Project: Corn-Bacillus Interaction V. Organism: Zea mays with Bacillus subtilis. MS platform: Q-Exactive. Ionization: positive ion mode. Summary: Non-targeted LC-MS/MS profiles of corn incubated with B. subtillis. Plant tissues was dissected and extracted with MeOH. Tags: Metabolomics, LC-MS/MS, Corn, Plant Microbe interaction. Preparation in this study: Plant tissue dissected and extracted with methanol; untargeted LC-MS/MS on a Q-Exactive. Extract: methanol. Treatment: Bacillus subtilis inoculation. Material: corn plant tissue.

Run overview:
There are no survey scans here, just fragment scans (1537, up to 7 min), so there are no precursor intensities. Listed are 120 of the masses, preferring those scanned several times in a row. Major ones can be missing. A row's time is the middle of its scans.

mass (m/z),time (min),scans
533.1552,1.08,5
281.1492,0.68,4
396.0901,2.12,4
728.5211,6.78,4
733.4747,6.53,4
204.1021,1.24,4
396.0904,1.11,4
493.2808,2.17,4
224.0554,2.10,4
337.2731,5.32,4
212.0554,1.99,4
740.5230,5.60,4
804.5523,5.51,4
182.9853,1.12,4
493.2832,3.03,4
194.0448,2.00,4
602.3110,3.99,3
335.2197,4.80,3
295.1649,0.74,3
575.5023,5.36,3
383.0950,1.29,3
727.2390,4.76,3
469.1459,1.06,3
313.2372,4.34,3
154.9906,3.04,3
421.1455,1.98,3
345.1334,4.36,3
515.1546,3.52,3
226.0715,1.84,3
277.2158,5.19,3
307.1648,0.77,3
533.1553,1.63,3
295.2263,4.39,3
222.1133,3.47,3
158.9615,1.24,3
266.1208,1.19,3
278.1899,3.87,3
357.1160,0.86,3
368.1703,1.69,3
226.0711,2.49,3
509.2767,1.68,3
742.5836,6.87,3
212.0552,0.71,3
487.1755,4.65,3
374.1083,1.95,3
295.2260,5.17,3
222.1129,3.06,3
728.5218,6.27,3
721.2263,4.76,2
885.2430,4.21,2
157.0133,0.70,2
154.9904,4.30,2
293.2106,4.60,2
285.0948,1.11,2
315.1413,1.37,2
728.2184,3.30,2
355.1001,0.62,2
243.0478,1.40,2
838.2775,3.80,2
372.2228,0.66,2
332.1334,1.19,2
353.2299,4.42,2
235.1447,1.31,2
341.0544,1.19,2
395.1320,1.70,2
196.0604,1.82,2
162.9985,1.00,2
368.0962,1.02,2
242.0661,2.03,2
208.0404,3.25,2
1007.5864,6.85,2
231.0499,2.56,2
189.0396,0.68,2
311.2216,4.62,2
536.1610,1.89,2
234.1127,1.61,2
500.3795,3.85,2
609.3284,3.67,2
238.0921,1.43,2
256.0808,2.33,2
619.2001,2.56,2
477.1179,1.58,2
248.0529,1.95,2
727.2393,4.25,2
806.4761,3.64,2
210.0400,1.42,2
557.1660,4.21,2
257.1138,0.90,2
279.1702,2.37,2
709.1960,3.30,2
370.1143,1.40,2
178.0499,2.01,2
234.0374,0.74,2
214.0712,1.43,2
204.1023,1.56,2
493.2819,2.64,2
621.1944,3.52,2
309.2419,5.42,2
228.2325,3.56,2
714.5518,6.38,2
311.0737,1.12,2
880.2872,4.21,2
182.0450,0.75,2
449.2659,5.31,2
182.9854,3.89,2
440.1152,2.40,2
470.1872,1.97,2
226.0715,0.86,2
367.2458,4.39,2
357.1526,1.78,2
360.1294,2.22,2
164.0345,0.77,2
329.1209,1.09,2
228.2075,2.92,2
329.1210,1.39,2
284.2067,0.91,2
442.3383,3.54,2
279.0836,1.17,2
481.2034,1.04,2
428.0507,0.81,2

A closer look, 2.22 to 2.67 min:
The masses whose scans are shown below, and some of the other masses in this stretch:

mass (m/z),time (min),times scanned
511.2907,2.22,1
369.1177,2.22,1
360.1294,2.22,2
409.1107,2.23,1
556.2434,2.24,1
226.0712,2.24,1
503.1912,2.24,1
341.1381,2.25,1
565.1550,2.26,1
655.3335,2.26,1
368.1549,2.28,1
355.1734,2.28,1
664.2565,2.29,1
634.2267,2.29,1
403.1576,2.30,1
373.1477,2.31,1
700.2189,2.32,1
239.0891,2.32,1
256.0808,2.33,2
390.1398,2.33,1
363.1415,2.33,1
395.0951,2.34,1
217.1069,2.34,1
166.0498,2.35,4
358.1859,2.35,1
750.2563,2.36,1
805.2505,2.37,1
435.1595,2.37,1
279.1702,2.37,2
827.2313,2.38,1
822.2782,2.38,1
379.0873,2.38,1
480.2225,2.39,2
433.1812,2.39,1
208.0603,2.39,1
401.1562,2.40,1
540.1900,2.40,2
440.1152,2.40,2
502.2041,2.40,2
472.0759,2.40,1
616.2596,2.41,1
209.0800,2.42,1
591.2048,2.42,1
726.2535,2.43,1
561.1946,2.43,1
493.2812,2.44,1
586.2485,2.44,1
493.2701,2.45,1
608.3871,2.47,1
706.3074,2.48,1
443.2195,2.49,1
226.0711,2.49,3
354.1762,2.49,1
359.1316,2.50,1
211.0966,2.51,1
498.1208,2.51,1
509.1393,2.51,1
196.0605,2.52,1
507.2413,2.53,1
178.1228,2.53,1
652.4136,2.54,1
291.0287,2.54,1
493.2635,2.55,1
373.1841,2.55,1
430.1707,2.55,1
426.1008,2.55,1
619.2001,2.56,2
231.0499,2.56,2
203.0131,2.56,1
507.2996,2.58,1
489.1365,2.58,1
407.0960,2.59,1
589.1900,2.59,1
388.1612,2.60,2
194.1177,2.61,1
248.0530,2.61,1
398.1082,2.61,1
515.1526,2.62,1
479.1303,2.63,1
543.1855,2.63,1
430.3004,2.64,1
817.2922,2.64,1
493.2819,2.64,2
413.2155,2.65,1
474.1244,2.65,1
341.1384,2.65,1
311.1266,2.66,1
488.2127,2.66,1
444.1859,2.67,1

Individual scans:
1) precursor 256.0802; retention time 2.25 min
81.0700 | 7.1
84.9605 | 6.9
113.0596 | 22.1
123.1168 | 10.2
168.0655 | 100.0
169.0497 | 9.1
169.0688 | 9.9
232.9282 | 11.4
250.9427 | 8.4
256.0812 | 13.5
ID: Tentative composition C11H14NO6+. A better scan would help confirm this.
Fragment ions:
- 256.0812 C11H14NO6+ precursor
- 169.0497 C8H9O4+ loss of C3H5NO2
- 168.0655 C8H10NO3+ loss of C3H4O3
- 113.0596 C6H9O2+
- 81.0700 C6H9+

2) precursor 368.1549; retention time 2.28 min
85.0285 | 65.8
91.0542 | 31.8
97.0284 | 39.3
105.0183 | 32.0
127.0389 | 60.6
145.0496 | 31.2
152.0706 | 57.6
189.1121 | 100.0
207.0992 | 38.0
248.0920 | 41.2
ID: The ion is C14H26NO10+.
Fragment ions:
- 248.0920 C13H14NO4+
- 189.1121 C9H17O4+
- 152.0706 C8H10NO2+
- 145.0496 C6H9O4+
- 127.0389 C6H7O3+
- 105.0183 C3H5O4+
- 97.0284 C5H5O2+
- 91.0542 C7H7+
- 85.0285 C4H5O2+

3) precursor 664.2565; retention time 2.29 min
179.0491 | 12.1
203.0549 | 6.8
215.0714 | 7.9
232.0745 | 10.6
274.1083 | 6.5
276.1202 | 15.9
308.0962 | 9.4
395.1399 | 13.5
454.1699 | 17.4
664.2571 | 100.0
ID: The ion is C30H43NNaO14+. This ion alone may not settle the call.
Fragment ions:
- 664.2571 C30H43NNaO14+ precursor
- 395.1399 C12H27O14+
- 276.1202 C13H19NNaO4+
- 274.1083 C15H16NO4+
- 215.0714 C13H11O3+
- 203.0549 C8H11O6+
- 179.0491 C13H7O+

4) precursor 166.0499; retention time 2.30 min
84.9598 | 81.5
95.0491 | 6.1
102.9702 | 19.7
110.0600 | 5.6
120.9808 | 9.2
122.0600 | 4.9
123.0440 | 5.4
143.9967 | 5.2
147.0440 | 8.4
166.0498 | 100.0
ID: Tentative composition C8H8NO3+. May be an in-source fragment. Much of the strong signal is not assigned to this ion.

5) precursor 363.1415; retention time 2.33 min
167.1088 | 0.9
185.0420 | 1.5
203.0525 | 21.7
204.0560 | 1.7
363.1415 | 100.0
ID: C17H24NaO7+; most likely C17H24O7 as [M+Na]+. No structure assigned.
Fragment ions:
- 363.1415 C17H24NaO7+ precursor
- 203.0525 C6H12NaO6+
- 185.0420 C6H10NaO5+

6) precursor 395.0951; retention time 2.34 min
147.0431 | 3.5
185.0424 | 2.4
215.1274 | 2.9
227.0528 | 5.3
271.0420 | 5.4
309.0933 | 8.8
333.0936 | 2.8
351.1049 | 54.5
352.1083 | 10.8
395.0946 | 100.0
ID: C16H20NaO10+; most likely C16H20O10 as [M+Na]+. No structure assigned.
Fragment ions:
- 395.0946 C16H20NaO10+ precursor
- 351.1049 C15H20NaO8+ loss of CO2
- 333.0936 C15H18NaO7+ loss of CH2O3
- 309.0933 C13H18NaO7+ loss of C3H2O3
- 271.0420 C9H12NaO8+
- 227.0528 C8H12NaO6+
- 185.0424 C6H10NaO5+
- 147.0431 C9H7O2+
Structure candidates for C16H20O10 [M+Na]+, most likely first:
- COc1ccc(OC2OC(COC(=O)CC(=O)O)C(O)C(O)C2O)cc1 (in silico): 16%
- not listed: 84%

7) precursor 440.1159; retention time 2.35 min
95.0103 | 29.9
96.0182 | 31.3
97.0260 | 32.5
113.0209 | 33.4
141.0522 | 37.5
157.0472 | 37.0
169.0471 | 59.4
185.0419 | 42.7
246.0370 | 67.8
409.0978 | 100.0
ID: C17H23NNaO11+; most likely C17H23NO11 as [M+Na]+. No structure assigned.
Fragment ions:
- 409.0978 C16H20NNaO10+•
- 246.0370 C10H9NNaO5+
- 185.0419 C6H10NaO5+
- 169.0471 C6H10NaO4+
- 157.0472 C5H10NaO4+
- 141.0522 C5H10NaO3+
- 113.0209 C3H6NaO3+
- 97.0260 C3H6NaO2+
- 95.0103 C3H4NaO2+
Structure candidates for C17H23NO11 [M+Na]+, most likely first:
- HDM2BOA-glucoside, COc1ccc2c(c1OC)OC(OC1OC(CO)C(O)C(O)C1O)C(=O)N2OC: 44%
- not listed: 56%

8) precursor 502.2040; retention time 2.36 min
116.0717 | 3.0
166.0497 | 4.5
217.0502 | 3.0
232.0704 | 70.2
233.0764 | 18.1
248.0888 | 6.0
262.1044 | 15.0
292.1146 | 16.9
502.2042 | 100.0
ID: C24H33NNaO9+; most likely C24H33NO9 as [M+Na]+. No structure assigned. A better scan would help confirm this.
Fragment ions:
- 502.2042 C24H33NNaO9+ precursor
- 292.1146 C13H19NNaO5+
- 262.1044 C12H17NNaO4+
- 248.0888 C11H15NNaO4+
- 232.0704 C11H13NaO4+•
- 217.0502 C12H9O4+
- 166.0497 C8H8NO3+
Structure candidates for C24H33NO9 [M+Na]+, most likely first:
- COc1cc(C(NCCO)C(CO)Oc2c(OC)cc(C=CCO)cc2OC)cc(OC)c1O (in silico): 14%
- not listed: 86%

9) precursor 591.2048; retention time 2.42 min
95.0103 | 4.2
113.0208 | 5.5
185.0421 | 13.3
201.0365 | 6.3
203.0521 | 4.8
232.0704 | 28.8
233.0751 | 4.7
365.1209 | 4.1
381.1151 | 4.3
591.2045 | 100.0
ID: C27H36NaO13+; most likely C27H36O13 as [M+Na]+. No structure assigned.
Fragment ions:
- 591.2045 C27H36NaO13+ precursor
- 381.1151 C16H22NaO9+
- 365.1209 C16H22NaO8+
- 232.0704 C11H13NaO4+•
- 203.0521 C6H12NaO6+
- 201.0365 C6H10NaO6+
- 185.0421 C6H10NaO5+
- 113.0208 C3H6NaO3+
- 95.0103 C3H4NaO2+
Structure candidates for C27H36O13 [M+Na]+, most likely first:
- Citrusin B, COc1cc(C(O)C(CO)Oc2c(OC)cc(C=CCO)cc2OC)ccc1OC1OC(CO)C(O)C(O)C1O: 6%
- COc1cc(C(O)C(COC2OC(CO)C(O)C(O)C2O)Oc2c(OC)cc(C=CCO)cc2OC)ccc1O: 5%
- Guaiacylglycerol beta-sinapyl ether 7-O-glucoside, COc1cc(C(OC2OC(CO)C(O)C(O)C2O)C(CO)Oc2c(OC)cc(C=CCO)cc2OC)ccc1O: 5%
- not listed: 84%

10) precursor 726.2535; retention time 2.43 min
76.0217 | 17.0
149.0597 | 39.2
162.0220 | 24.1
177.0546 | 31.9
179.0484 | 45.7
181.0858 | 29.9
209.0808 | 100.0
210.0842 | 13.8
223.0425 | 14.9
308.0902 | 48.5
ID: Tentative composition C32H44N3O14S+. Likely class: Carboxylic acids and derivatives.
Fragment ions:
- 223.0425 C11H11O3S+
- 209.0808 C11H13O4+
- 181.0858 C10H13O3+
- 177.0546 C10H9O3+
- 162.0220 C5H8NO3S+
- 149.0597 C9H9O2+
- 76.0217 C2H6NS+
Structure candidates for C32H43N3O14S [M+H]+, most likely first:
- COc1cc(C(SCC(NC(=O)CCC(N)C(=O)O)C(=O)NCC(=O)O)C(CO)Oc2c(OC)cc(C=CCO)cc2OC)cc(OC)c1O (in silico): 12%
- not listed: 88%

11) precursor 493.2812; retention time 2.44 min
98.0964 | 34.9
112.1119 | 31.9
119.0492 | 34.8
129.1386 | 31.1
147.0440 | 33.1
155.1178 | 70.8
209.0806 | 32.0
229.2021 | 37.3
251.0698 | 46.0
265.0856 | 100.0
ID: Low-mass fragments fit 129.1386 C7H17N2+, 112.1119 C7H14N+, 98.0964 C6H12N+.

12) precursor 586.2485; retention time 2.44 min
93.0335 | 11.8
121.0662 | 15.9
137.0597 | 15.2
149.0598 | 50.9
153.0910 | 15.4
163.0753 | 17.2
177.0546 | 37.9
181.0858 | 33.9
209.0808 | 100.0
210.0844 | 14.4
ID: Appears at about the same time as scan 9, and together they fit one molecule, C27H36O13, as [M+Na]+ there and [M+NH4]+ here. [M+NH4]+ of C27H36O13; a weak lead is Citrusin B, COc1cc(C(O)C(CO)Oc2c(OC)cc(C=CCO)cc2OC)ccc1OC1OC(CO)C(O)C(O)C1O or something close to it.
Fragment ions:
- 209.0808 C11H13O4+
- 181.0858 C10H13O3+
- 177.0546 C10H9O3+
- 163.0753 C10H11O2+
- 153.0910 C9H13O2+
- 149.0598 C9H9O2+
- 137.0597 C8H9O2+
- 93.0335 C6H5O+
Structure candidates for C27H36O13 [M+NH4]+, most likely first:
- Citrusin B, COc1cc(C(O)C(CO)Oc2c(OC)cc(C=CCO)cc2OC)ccc1OC1OC(CO)C(O)C(O)C1O: 29%
- Guaiacylglycerol beta-sinapyl ether 7-O-glucoside, COc1cc(C(OC2OC(CO)C(O)C(O)C2O)C(CO)Oc2c(OC)cc(C=CCO)cc2OC)ccc1O: 11%
- COc1cc(C(O)C(CO)Oc2c(OC)cc(C=CCOC3OC(CO)C(O)C(O)C3O)cc2OC)ccc1O: 3%
- not listed: 57%

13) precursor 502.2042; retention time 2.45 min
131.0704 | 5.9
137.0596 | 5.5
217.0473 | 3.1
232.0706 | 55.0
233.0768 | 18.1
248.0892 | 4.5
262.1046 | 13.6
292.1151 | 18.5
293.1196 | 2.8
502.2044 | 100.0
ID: C24H33NNaO9+; most likely C24H33NO9 as [M+Na]+. No structure assigned.
Fragment ions:
- 502.2044 C24H33NNaO9+ precursor
- 292.1151 C13H19NNaO5+
- 262.1046 C12H17NNaO4+
- 248.0892 C11H15NNaO4+
- 232.0706 C11H13NaO4+•
- 217.0473 C10H10NaO4+
- 137.0596 C8H9O2+
- 131.0704 C6H11O3+
Structure candidates for C24H33NO9 [M+Na]+, most likely first:
- COc1cc(C(NCCO)C(CO)Oc2c(OC)cc(C=CCO)cc2OC)cc(OC)c1O (in silico): 20%
- not listed: 80%

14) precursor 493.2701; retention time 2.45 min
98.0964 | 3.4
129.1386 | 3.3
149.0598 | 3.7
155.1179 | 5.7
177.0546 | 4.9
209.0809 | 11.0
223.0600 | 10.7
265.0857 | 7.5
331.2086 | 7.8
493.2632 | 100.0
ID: Low-mass fragments fit 129.1386 C7H17N2+, 98.0964 C6H12N+.

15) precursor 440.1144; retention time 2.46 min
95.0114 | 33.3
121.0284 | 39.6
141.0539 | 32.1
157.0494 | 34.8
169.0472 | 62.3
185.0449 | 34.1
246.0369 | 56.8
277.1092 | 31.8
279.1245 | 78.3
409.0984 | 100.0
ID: Tentative composition C17H23NNaO11+. A better scan would help confirm this.
Fragment ions:
- 409.0984 C16H20NNaO10+•
- 246.0369 C10H9NNaO5+
- 185.0449 C8H9O5+
- 169.0472 C6H10NaO4+
- 157.0494 C7H9O4+
- 141.0539 C7H9O3+
- 121.0284 C7H5O2+

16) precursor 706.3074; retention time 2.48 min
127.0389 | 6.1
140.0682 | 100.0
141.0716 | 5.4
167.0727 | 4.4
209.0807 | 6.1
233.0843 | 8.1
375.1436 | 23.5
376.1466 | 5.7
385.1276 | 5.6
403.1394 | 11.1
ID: Tentative composition C35H48NO14+. A better scan would help confirm this. Much of the strong signal is not assigned to this ion.

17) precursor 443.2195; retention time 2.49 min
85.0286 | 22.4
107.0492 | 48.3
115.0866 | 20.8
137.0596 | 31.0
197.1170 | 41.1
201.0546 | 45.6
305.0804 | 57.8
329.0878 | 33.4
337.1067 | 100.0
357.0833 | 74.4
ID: Low-mass fragments fit 115.0866 C5H11N2O+, 85.0286 C4H5O2+.

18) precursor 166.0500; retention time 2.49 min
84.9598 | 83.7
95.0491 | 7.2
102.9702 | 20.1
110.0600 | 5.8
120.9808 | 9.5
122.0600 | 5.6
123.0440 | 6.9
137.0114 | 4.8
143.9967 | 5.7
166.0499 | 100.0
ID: The ion is C8H8NO3+. May be an in-source fragment. Much of the strong signal is not assigned to this ion.

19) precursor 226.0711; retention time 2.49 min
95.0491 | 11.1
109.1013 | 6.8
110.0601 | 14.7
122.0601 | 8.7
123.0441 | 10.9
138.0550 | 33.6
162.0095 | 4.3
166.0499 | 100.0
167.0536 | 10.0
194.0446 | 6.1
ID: [M+H]+ of C10H11NO5; best candidate, uncertain: HDMBOA, COc1ccc2c(c1)OC(O)C(=O)N2OC.
Fragment ions:
- 194.0446 C9H8NO4+ loss of CH4O
- 166.0499 C8H8NO3+ loss of C2H4O2
- 138.0550 C7H8NO2+ loss of C3H4O3
- 123.0441 C7H7O2+
- 122.0601 C7H8NO+
- 110.0601 C6H8NO+
- 95.0491 C6H7O+
Structure candidates for C10H11NO5 [M+H]+, most likely first:
- HDMBOA, COc1ccc2c(c1)OC(O)C(=O)N2OC: 63%
- 4-hydroxy-2,7-dimethoxy-1,4-benzoxazin-3-one, COc1ccc2c(c1)OC(OC)C(=O)N2O: 4%
- COC(=O)C(=O)Nc1cc(OC)ccc1O (in silico): 3%
- not listed: 30%

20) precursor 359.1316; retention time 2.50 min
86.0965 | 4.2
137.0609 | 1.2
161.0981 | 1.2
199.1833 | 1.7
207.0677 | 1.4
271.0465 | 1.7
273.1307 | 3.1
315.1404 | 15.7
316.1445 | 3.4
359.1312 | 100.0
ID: Precursor loses CO2 to 315.1404, C3H2O3 to 273.1307. Low-mass fragments fit 86.0965 C5H12N+. Possible markers: 86.0965 (leucine or isoleucine immonium).

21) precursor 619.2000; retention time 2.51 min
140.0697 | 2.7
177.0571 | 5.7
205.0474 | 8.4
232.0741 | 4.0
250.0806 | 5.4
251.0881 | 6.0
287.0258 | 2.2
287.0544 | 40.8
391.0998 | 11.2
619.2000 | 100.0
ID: C28H36NaO14+; most likely C28H36O14 as [M+Na]+. No structure assigned. A better scan would help confirm this.
Fragment ions:
- 619.2000 C28H36NaO14+ precursor
- 391.0998 C17H20NaO9+
- 287.0544 C15H11O6+
- 287.0258 C7H11O12+
- 251.0881 C11H16NaO5+
- 250.0806 C11H15NaO5+•
- 205.0474 C9H10NaO4+

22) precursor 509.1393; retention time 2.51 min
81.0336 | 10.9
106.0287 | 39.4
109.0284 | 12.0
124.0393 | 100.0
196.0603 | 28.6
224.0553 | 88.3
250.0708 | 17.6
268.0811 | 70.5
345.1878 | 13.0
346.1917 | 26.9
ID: Low-mass fragments fit 81.0336 C5H5O+.

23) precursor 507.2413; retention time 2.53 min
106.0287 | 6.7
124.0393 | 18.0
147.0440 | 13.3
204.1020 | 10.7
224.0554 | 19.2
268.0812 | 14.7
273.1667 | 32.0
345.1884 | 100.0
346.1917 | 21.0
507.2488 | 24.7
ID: C21H40NaO12+; most likely C21H40O12 as [M+Na]+. No structure assigned.
Fragment ions:
- 345.1884 C15H30NaO7+
- 273.1667 C12H26NaO5+
- 147.0440 C9H7O2+

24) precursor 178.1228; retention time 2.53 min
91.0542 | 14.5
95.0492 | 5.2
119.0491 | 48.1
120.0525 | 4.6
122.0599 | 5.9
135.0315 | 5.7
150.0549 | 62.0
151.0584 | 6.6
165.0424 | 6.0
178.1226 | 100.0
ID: The ion is C11H16NO+.

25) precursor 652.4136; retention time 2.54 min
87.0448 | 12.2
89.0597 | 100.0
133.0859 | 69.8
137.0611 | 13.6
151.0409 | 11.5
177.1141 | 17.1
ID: [M+NH4]+ of C28H58O15, probably HO-PEG14-OH, OCCOCCOCCOCCOCCOCCOCCOCCOCCOCCOCCOCCOCCOCCO. Likely class: Organooxygen compounds.
Fragment ions:
- 177.1141 C11H15NO+•
- 133.0859 C6H13O3+ (*CCOCCOCCO)
- 89.0597 C4H9O2+ (*CCOCCO)
- 87.0448 C4H7O2+
Structure candidates for C28H58O15 [M+NH4]+, most likely first:
- HO-PEG14-OH, OCCOCCOCCOCCOCCOCCOCCOCCOCCOCCOCCOCCOCCOCCO: 83%
- not listed: 17%

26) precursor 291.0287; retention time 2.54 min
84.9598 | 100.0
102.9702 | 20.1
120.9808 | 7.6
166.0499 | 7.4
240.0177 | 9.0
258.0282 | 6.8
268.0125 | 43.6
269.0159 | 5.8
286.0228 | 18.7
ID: Probably not a sample metabolite as such: calcium adduct ion, CaC11H11N2O5+.

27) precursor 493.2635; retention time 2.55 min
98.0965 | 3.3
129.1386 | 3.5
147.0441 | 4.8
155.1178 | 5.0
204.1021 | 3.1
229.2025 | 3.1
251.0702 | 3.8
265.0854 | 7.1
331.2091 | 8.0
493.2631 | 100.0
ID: Precursor loses C6H10O5 to 331.2091. Low-mass fragments fit 129.1386 C7H17N2+, 98.0965 C6H12N+.

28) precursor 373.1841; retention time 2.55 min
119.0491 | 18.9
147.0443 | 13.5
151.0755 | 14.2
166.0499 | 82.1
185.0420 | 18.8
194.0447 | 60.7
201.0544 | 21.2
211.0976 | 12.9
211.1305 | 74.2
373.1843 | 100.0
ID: Tentative composition C16H30NaO8+.

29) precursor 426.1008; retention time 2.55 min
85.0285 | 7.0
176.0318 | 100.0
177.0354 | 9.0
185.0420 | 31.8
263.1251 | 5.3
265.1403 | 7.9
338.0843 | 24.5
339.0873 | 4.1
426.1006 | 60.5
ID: C16H21NNaO11+; most likely C16H21NO11 as [M+Na]+. No structure assigned.
Fragment ions:
- 426.1006 C16H21NNaO11+ precursor
- 338.0843 C13H17NNaO8+ loss of C3H4O3
- 263.1251 C13H20NaO4+
- 185.0420 C6H10NaO5+
- 176.0318 C7H7NNaO3+
- 85.0285 C4H5O2+

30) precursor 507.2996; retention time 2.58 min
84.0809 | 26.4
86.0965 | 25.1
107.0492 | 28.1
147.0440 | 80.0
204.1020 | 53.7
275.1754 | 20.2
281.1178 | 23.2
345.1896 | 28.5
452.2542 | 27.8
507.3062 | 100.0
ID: Low-mass fragments fit 86.0965 C5H12N+, 84.0809 C5H10N+. Possible markers: 86.0965 (leucine or isoleucine immonium), 84.0809 (lysine or pipecolate immonium).

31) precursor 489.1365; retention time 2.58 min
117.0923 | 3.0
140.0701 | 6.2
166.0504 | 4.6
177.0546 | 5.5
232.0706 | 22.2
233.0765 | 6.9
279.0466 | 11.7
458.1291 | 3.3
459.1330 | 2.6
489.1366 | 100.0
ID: No confident match or formula.

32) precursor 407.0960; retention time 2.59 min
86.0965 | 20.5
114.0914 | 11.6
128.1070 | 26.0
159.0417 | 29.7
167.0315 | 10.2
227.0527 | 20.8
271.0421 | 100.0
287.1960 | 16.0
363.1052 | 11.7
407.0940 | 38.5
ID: Precursor loses CO2 to 363.1052. Low-mass fragments fit 114.0914 C6H12NO+, 86.0965 C5H12N+. Possible markers: 86.0965 (leucine or isoleucine immonium).

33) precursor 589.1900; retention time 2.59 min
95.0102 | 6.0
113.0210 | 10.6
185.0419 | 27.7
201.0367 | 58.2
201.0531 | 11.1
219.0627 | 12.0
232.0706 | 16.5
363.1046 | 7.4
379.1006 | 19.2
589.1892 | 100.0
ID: C27H34NaO13+; most likely C27H34O13 as [M+Na]+. No structure assigned.
Fragment ions:
- 589.1892 C27H34NaO13+ precursor
- 363.1046 C16H20NaO8+
- 232.0706 C11H13NaO4+•
- 219.0627 C10H12NaO4+
- 201.0531 C10H10NaO3+
- 201.0367 C6H10NaO6+
- 185.0419 C6H10NaO5+
- 113.0210 C3H6NaO3+
- 95.0102 C3H4NaO2+

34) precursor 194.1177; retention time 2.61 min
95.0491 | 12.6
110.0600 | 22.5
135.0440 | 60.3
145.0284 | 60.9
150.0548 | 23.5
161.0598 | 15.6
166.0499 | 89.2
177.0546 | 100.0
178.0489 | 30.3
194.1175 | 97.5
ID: Tentative composition C11H16NO2+. Much of the strong signal is not assigned to this ion.

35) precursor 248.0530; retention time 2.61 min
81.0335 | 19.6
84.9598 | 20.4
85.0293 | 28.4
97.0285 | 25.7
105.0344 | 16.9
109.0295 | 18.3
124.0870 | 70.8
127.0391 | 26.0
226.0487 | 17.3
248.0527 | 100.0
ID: The ion is C10H11NNaO5+. This ion alone may not settle the call.

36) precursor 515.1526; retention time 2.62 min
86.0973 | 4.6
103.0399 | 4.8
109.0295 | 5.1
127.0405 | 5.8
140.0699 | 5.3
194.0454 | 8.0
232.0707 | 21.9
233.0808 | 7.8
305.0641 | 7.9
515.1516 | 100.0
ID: Low-mass fragments fit 103.0399 C4H7O3+, 86.0973 C5H12N+. Possible markers: 86.0973 (leucine or isoleucine immonium).

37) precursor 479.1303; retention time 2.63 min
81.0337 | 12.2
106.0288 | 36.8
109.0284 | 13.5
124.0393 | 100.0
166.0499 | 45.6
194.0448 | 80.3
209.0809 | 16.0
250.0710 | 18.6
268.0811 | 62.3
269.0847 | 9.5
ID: Low-mass fragments fit 81.0337 C5H5O+.

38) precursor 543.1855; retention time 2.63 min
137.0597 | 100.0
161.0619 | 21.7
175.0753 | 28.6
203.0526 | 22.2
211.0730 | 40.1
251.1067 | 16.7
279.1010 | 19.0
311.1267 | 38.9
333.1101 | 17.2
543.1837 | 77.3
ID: [M+Na]+ of C26H32O11; a weak lead is COc1cc(C2Oc3c(OC)cc(C=CCOC4OC(CO)C(O)C(O)C4O)cc3C2CO)ccc1O or something close to it. Likely class: 2-arylbenzofuran flavonoids.
Fragment ions:
- 543.1837 C26H32NaO11+ precursor
- 333.1101 C19H18NaO4+
- 279.1010 C18H15O3+
- 251.1067 C17H15O2+
- 211.0730 C12H12NaO2+
- 203.0526 C6H12NaO6+
- 175.0753 C11H11O2+
- 137.0597 C8H9O2+
Structure candidates for C26H32O11 [M+Na]+, most likely first:
- COc1cc(C2Oc3c(OC)cc(C=CCOC4OC(CO)C(O)C(O)C4O)cc3C2CO)ccc1O: 35%
- Dehydrodiconiferyl alcohol 4-O-beta-D-glucopyranoside, COc1cc(C2Oc3c(OC)cc(C=CCO)cc3C2CO)ccc1OC1OC(CO)C(O)C(O)C1O: 8%
- not listed: 57%

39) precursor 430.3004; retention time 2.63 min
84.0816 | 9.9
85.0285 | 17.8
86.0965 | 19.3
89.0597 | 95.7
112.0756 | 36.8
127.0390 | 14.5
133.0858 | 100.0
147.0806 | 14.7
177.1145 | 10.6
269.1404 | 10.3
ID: The ion is C19H44NO9+. Likely class: Organooxygen compounds. A better scan would help confirm this.
Fragment ions:
- 177.1145 C11H15NO+•
- 147.0806 C10H11O+
- 133.0858 C6H13O3+
- 127.0390 C6H7O3+
- 89.0597 C4H9O2+
- 85.0285 C4H5O2+

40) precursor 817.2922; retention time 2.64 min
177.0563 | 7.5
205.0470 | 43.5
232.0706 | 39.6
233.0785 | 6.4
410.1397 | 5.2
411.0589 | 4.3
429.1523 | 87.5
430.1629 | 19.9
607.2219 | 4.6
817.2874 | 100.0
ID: C38H50NaO18+; most likely C38H50O18 as [M+Na]+. No structure assigned.
Fragment ions:
- 817.2874 C38H50NaO18+ precursor
- 430.1629 C23H26O8+•
- 233.0785 C11H14NaO4+
- 232.0706 C11H13NaO4+•
- 205.0470 C9H10NaO4+
Structure candidates for C38H50O18 [M+Na]+, most likely first:
- COc1cc(C(O)C(CO)Oc2c(OC)cc(C(O)C(CO)Oc3c(OC)cc(C=CCO)cc3OC)cc2OC)ccc1OC1OC(CO)C(O)C(O)C1O (in silico): 12%
- not listed: 88%

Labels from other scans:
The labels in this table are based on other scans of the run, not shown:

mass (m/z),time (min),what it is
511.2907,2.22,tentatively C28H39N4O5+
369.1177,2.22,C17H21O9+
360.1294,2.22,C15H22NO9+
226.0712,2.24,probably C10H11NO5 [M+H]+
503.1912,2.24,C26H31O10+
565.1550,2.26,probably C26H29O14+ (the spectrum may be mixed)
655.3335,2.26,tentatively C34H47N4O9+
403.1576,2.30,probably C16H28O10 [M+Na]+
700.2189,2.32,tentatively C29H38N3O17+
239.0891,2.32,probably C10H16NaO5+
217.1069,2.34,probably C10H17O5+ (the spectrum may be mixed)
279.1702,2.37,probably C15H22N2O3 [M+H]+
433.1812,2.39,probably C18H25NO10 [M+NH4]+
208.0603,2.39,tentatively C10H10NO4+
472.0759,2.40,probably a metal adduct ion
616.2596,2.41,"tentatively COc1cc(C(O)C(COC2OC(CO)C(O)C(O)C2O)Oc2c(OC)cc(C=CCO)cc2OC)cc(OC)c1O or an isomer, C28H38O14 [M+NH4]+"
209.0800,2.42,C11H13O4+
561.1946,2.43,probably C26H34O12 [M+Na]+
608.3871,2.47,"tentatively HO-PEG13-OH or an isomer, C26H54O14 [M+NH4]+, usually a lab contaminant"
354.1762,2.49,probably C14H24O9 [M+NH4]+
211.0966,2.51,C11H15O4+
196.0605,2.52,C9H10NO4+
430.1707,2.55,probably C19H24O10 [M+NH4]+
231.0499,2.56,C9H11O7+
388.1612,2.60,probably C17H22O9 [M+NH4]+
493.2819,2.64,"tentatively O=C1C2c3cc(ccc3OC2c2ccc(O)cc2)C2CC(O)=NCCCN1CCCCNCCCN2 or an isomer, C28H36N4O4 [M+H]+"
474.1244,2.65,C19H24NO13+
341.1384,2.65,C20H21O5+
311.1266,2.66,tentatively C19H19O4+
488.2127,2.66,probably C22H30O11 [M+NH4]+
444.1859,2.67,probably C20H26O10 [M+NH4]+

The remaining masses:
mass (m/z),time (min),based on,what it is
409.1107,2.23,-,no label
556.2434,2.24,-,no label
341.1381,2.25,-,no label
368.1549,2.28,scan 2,C14H26NO10+
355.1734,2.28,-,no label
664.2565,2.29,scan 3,probably C30H43NNaO14+
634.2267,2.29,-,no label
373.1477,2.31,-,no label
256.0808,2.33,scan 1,tentatively C11H14NO6+
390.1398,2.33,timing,probably [M+NH4]+ of the molecule that gives 395.0951 (C16H20O10)
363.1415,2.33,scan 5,probably C17H24O7 [M+Na]+
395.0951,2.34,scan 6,probably C16H20O10 [M+Na]+
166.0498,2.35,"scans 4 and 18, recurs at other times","tentatively C8H8NO3+ (the spectrum may be mixed) (perhaps background, or a peak's tail)"
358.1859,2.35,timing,probably [M+NH4]+ of the molecule that gives 363.1415 (C17H24O7)
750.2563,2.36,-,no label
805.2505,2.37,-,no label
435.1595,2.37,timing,probably [M+NH4]+ of the molecule that gives 440.1152 (C17H23NO11)
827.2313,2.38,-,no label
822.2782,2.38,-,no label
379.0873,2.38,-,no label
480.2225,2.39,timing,probably [M+H]+ of the molecule that gives 502.2041 (C24H33NO9)
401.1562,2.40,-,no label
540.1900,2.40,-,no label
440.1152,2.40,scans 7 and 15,probably C17H23NO11 [M+Na]+
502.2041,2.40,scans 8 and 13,probably C24H33NO9 [M+Na]+
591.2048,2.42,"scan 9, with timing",probably [M+Na]+ of the molecule that gives 586.2485 (tentatively Citrusin B or an isomer)
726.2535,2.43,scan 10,tentatively C32H44N3O14S+
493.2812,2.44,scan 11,no label
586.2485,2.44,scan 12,"tentatively Citrusin B or an isomer, C27H36O13 [M+NH4]+"
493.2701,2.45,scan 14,no label
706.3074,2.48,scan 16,tentatively C35H48NO14+ (the spectrum may be mixed)
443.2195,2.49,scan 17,no label
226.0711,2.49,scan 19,"tentatively HDMBOA, C10H11NO5 [M+H]+"
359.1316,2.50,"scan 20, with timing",probably [M+Na]+ of the molecule that gives 354.1762 (C14H24O9)
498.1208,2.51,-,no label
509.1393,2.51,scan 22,no label
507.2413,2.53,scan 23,probably C21H40O12 [M+Na]+
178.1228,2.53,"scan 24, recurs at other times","probably C11H16NO+ (perhaps background, or a peak's tail)"
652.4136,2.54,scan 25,"likely HO-PEG14-OH, C28H58O15 [M+NH4]+, usually a lab contaminant"
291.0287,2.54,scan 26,probably a calcium adduct ion
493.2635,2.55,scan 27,no label
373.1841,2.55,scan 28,tentatively C16H30NaO8+
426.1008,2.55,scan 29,probably C16H21NO11 [M+Na]+
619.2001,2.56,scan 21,probably C28H36O14 [M+Na]+
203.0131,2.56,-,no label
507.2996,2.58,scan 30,no label
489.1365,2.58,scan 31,no label
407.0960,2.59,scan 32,no label
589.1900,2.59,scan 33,probably C27H34O13 [M+Na]+
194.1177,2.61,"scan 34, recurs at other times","tentatively C11H16NO2+ (the spectrum may be mixed) (perhaps background, or a peak's tail)"
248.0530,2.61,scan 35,probably C10H11NNaO5+
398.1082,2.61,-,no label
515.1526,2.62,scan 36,no label
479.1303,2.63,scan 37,no label
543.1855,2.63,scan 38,"tentatively COc1cc(C2Oc3c(OC)cc(C=CCOC4OC(CO)C(O)C(O)C4O)cc3C2CO)ccc1O or an isomer, C26H32O11 [M+Na]+"
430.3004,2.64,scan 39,probably C19H44NO9+
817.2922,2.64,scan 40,probably C38H50O18 [M+Na]+
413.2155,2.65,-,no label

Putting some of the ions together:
- At 2.33 min, 2 masses probably come from one molecule, C17H24O7: 363.1415 [M+Na]+ and 358.1859 [M+NH4]+.
- At 2.34 min, 2 masses probably come from one molecule, C16H20O10: 395.0951 [M+Na]+ and 390.1398 [M+NH4]+.
- At 2.40 min, 2 masses probably come from one molecule, C17H23NO11: 440.1152 [M+Na]+ and 435.1595 [M+NH4]+.
- At 2.40 min, 2 masses probably come from one molecule, C24H33NO9: 502.2041 [M+Na]+ and 480.2225 [M+H]+.
- At 2.44 min, 2 masses probably come from one molecule, tentatively Citrusin B or an isomer (C27H36O13): 586.2485 [M+NH4]+ and 591.2048 [M+Na]+.
- At 2.49 min, 2 masses probably come from one molecule, C14H24O9: 354.1762 [M+NH4]+ and 359.1316 [M+Na]+.